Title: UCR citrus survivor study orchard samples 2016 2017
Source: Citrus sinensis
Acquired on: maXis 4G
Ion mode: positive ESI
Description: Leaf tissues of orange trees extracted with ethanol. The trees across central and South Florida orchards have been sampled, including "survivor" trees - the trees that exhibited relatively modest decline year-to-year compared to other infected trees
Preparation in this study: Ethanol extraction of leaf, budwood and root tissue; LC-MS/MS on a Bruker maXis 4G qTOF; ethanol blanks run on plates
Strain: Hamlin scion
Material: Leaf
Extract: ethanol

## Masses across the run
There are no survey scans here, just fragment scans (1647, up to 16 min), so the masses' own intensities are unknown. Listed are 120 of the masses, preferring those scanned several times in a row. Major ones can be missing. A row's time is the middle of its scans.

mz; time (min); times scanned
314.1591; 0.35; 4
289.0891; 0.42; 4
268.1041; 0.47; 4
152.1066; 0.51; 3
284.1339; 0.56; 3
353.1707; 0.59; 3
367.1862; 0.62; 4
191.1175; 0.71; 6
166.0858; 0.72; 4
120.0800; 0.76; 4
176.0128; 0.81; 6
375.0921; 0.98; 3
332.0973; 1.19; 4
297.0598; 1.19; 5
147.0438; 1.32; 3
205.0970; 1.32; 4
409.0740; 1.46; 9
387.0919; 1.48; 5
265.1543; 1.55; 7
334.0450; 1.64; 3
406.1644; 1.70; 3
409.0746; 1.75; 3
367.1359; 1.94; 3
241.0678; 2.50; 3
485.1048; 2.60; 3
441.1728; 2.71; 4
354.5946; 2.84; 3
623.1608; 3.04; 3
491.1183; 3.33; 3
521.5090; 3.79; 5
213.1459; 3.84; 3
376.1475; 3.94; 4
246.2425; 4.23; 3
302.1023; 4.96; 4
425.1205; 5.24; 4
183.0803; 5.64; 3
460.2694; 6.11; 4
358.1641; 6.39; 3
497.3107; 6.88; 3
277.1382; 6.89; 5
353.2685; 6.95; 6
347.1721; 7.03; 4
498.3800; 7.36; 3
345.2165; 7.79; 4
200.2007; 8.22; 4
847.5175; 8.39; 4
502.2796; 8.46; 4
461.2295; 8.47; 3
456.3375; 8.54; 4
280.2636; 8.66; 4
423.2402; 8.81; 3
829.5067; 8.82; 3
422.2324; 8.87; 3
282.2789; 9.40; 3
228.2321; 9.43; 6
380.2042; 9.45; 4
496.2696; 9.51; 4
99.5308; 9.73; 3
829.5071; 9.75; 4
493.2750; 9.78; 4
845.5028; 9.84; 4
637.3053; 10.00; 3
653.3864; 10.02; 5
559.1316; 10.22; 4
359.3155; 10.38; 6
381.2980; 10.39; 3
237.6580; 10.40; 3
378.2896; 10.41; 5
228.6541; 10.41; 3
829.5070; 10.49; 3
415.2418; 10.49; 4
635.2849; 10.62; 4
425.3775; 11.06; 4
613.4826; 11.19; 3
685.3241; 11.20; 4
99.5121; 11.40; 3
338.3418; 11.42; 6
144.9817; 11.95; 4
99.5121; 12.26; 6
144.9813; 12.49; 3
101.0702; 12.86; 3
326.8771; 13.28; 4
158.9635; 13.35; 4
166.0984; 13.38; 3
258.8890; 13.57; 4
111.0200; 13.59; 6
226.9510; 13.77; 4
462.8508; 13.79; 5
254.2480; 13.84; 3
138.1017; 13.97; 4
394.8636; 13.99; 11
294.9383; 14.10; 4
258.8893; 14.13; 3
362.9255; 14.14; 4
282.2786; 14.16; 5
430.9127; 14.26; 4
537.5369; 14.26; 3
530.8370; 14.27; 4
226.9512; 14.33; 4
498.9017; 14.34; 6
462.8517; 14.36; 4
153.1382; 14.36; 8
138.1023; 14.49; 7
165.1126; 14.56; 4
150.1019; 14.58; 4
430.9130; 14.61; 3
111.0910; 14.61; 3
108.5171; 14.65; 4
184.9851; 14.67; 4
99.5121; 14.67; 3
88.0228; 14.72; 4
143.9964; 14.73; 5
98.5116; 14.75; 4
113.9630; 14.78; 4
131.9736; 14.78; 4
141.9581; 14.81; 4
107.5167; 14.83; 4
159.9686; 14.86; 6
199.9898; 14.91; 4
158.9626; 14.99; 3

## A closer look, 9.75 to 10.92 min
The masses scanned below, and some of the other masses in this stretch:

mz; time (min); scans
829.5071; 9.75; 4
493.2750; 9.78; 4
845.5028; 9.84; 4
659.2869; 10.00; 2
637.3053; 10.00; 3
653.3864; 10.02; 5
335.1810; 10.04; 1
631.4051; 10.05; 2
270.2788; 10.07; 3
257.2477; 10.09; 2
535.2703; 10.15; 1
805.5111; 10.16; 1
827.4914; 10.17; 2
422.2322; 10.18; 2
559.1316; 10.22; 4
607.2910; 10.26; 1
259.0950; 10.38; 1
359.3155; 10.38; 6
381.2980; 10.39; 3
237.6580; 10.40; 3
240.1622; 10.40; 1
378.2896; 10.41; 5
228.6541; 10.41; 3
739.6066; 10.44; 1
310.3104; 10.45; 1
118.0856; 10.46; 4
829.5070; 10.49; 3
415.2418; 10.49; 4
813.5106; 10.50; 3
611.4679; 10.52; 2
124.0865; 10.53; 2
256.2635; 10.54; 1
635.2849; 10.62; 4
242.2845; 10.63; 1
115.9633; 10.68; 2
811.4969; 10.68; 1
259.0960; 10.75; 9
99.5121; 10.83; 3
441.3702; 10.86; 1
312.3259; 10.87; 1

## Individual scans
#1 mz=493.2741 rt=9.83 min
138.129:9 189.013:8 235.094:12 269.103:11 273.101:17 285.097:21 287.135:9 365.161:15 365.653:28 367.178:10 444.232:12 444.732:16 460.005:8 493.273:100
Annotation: Low-mass fragments fit 138.129 C9H16N+.

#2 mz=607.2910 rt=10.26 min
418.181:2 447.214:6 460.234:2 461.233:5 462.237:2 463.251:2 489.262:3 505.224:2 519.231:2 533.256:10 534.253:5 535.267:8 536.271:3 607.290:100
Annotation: Likely formula C36H38N4O5 ([M+H]+, ion C36H39N4O5+). Class: Tetrapyrroles and derivatives.
Peak formulas, by exact mass:
607.290: C36H39N4O5+ precursor
535.267: C33H35N4O3+ loss of C3H4O2
533.256: C33H33N4O3+ loss of C3H6O2
505.224: C31H29N4O3+ loss of C5H10O2
461.233: C30H29N4O+ loss of C6H10O4
418.181: C29H24NO2+ loss of C7H15N3O3

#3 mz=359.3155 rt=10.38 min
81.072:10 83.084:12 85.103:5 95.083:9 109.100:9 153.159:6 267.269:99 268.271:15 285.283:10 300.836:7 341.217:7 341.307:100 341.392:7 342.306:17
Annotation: The ion is C21H43O4+. This scan alone may not settle the call.
Peak formulas, by exact mass:
341.307: C21H41O3+ loss of H2O
267.269: C18H35O+ loss of C3H8O3
109.100: C8H13+

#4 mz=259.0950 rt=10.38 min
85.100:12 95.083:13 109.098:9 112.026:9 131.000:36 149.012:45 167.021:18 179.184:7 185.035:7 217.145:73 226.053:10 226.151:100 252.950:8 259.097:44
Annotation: The ion is C15H15O4+. This scan alone may not settle the call. Much of the strong signal is not assigned to this ion.

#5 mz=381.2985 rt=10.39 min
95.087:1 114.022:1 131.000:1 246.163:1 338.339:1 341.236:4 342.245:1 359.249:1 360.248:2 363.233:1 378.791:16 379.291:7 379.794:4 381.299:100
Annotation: The ion is C21H42NaO4+. Another ion of the same compound would help confirm this.

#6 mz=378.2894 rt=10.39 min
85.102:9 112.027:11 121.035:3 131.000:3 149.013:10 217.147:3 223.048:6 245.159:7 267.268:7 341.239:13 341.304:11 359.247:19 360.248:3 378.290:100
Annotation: Low-mass fragments fit 85.102 C6H13+.

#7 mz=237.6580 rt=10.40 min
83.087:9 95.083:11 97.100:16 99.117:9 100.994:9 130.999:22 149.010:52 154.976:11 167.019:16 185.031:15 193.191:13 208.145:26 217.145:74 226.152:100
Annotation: Not annotated.

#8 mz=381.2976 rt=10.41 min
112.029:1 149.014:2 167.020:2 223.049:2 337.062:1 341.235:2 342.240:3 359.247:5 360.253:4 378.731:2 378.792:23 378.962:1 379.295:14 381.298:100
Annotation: The ion is C21H42NaO4+. Another ion of the same compound would help confirm this.

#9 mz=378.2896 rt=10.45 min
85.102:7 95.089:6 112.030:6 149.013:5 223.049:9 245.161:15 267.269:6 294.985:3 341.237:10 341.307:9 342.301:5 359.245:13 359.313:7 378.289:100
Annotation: Low-mass fragments fit 85.102 C6H13+.

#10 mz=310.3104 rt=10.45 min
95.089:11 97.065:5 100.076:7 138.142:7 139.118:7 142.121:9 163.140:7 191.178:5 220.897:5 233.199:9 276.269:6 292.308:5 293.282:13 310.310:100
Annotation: Ion formula probably C20H40NO+.

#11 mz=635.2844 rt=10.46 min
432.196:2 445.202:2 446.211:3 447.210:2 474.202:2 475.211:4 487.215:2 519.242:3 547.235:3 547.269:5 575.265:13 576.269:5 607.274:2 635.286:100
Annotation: Likely formula C37H38N4O6 ([M+H]+, ion C37H39N4O6+).
Peak formulas, by exact mass:
635.286: C37H39N4O6+ precursor
575.265: C35H35N4O4+ loss of C2H4O2
547.269: C34H35N4O3+ loss of C3H4O3
547.235: C33H31N4O4+ loss of C4H8O2
519.242: C32H31N4O3+ loss of C5H8O3
447.210: C35H27+
432.196: C30H26NO2+

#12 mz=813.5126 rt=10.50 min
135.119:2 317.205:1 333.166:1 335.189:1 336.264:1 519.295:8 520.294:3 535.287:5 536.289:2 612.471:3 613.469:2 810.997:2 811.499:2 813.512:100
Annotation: Ion formula probably C45H74NaO11+.

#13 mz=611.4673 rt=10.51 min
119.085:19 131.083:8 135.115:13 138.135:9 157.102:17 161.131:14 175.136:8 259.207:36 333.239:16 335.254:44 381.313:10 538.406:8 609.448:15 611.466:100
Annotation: Ion formula probably C39H63O5+.

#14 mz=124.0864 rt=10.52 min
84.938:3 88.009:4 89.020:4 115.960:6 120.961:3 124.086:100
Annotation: Ion formula probably C6H10N3+.

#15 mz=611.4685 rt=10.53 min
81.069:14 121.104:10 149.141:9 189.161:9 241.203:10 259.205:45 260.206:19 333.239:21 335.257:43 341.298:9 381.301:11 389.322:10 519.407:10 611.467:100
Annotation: Ion formula probably C39H63O5+.

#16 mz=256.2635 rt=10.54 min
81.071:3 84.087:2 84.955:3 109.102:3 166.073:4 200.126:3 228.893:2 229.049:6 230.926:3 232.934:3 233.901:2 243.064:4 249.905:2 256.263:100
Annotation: Ion formula probably C16H34NO+.

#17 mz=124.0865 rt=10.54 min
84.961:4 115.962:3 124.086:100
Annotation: Ion formula probably C6H10N3+.

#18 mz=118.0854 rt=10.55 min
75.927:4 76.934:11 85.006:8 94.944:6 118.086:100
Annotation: Ion formula probably C5H12NO2+.

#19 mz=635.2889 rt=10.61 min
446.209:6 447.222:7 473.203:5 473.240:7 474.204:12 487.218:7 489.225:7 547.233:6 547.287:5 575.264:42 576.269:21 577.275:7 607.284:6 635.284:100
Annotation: Likely formula C37H38N4O6 ([M+H]+, ion C37H39N4O6+). Class: Tetrapyrroles and derivatives. This scan alone may not settle the call.
Peak formulas, by exact mass:
635.284: C37H39N4O6+ precursor
575.264: C35H35N4O4+ loss of C2H4O2
547.233: C33H31N4O4+ loss of C4H8O2
447.222: C22H31N4O6+ loss of C15H8

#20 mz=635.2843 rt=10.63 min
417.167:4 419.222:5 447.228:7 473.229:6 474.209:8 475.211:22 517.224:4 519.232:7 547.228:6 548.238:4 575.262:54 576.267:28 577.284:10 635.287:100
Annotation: Ion formula probably C34H44NaO10+.
Candidates for C34H44O10 [M+Na]+, with the chance of each:
6% CC(=O)OCC1=C(C)CC(C(C)C2CC(OC(C)=O)C3C4CC5OC56C(OC(C)=O)C=CC(=O)C6(C)C4CCC23C)OC1=O
4% CC(=O)OCC1=C(C)CC(C(C)C2CCC3C4CC5OC56C(OC(C)=O)C=CC(=O)C6(C)C4CC(OC(C)=O)C23C)OC1=O
4% CC(=O)OCC1=C(C)CC(C(C)C2CCC3C4CC5OC56C(OC(C)=O)C=CC(=O)C6(COC(C)=O)C4CCC23C)OC1=O
86% something else
Peak formulas, by exact mass:
635.287: C34H44NaO10+ precursor
577.284: C34H41O8+
519.232: C29H36NaO7+ loss of C5H8O3
517.224: C31H33O7+
473.229: C28H34NaO5+ loss of C6H10O5
447.228: C32H31O2+

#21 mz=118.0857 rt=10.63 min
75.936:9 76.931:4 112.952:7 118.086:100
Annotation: Ion formula probably C5H12NO2+. This scan alone may not settle the call.

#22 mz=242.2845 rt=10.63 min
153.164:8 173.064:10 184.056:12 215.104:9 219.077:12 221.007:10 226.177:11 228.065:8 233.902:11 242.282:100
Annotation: Ion formula probably C16H36N+.

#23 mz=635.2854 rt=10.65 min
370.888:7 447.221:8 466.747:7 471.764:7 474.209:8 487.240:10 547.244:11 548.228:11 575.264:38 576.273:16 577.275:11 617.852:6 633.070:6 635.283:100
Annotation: Likely formula C37H38N4O6 ([M+H]+, ion C37H39N4O6+). Class: Tetrapyrroles and derivatives. This scan alone may not settle the call.
Peak formulas, by exact mass:
635.283: C37H39N4O6+ precursor
575.264: C35H35N4O4+ loss of C2H4O2
487.240: C33H31N2O2+ loss of C4H8N2O4

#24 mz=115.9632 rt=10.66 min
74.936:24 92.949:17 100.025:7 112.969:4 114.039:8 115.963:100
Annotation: Likely inorganic or metal-containing ion. This scan alone may not settle the call.

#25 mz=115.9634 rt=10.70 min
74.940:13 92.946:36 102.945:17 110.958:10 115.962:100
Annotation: Likely inorganic or metal-containing ion.

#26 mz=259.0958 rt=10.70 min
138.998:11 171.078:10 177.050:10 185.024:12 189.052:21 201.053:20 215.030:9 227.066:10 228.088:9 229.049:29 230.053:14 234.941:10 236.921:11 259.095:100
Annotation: Ion formula probably C15H15O4+.

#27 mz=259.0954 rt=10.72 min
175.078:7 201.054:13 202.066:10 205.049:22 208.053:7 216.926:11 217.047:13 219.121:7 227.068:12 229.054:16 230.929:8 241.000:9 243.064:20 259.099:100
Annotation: Likely formula C15H14O4 ([M+H]+, ion C15H15O4+).

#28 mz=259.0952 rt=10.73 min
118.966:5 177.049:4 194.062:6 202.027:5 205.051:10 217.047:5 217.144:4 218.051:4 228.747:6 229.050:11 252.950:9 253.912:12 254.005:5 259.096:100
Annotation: The ion is C15H15O4+. This scan alone may not settle the call.

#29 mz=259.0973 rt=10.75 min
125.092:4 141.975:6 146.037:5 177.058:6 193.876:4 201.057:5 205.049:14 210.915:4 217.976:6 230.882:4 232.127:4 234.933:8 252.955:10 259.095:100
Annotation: Ion formula probably C15H15O4+.

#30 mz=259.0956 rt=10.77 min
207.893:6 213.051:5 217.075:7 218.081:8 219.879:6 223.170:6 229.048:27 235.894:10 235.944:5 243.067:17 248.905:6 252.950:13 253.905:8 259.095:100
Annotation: The ion is C15H15O4+. This scan alone may not settle the call.

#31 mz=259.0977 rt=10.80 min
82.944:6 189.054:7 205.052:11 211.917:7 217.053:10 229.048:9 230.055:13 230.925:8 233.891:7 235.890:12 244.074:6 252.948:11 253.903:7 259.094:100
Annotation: The ion is C15H15O4+. This scan alone may not settle the call.

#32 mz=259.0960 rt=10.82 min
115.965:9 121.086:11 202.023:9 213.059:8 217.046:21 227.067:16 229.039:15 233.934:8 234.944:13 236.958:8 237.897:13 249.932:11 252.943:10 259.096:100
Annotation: The ion is C15H15O4+. This scan alone may not settle the call.

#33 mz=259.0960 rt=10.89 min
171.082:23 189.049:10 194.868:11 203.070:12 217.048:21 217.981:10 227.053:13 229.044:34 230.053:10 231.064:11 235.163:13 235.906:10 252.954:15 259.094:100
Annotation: Ion formula probably C15H15O4+.

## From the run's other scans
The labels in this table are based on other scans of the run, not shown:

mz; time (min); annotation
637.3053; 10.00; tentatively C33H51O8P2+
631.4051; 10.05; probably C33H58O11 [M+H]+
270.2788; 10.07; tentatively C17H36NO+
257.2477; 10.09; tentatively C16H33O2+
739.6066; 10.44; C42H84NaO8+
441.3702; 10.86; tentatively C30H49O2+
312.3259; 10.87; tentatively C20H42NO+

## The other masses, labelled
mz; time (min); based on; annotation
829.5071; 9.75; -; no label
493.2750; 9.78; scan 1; no label
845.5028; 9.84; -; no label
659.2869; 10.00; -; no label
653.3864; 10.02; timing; probably [M+Na]+ of the molecule that gives 631.4051 (C33H58O11)
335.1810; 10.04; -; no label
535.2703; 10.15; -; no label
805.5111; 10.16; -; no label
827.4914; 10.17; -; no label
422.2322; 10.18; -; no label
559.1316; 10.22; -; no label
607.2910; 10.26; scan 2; probably C36H38N4O5 [M+H]+
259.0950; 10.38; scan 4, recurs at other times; probably C15H15O4+ (the spectrum may be mixed) (perhaps background, or a peak's tail)
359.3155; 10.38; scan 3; probably C21H43O4+
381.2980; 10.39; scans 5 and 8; probably C21H42NaO4+
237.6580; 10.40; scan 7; no label
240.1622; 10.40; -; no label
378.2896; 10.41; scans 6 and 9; no label
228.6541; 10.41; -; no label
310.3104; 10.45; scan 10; tentatively C20H40NO+
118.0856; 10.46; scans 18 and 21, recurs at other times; tentatively C5H12NO2+ (perhaps background, or a peak's tail)
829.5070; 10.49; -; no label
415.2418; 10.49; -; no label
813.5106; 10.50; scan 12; tentatively C45H74NaO11+
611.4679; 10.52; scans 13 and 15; tentatively C39H63O5+
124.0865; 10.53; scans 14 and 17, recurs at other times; tentatively C6H10N3+ (perhaps background, or a peak's tail)
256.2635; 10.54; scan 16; tentatively C16H34NO+
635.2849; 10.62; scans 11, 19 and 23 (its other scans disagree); probably C37H38N4O6 [M+H]+
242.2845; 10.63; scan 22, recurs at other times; tentatively C16H36N+ (perhaps background, or a peak's tail)
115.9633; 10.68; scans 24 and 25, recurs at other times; probably an inorganic or metal-containing ion (perhaps background, or a peak's tail)
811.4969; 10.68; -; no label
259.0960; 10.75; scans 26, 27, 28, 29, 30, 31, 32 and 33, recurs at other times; probably C15H14O4 [M+H]+ (perhaps background, or a peak's tail)
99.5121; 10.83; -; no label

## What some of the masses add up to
- At 10.05 min, 2 masses probably come from one molecule, C33H58O11: 631.4051 [M+H]+ and 653.3864 [M+Na]+.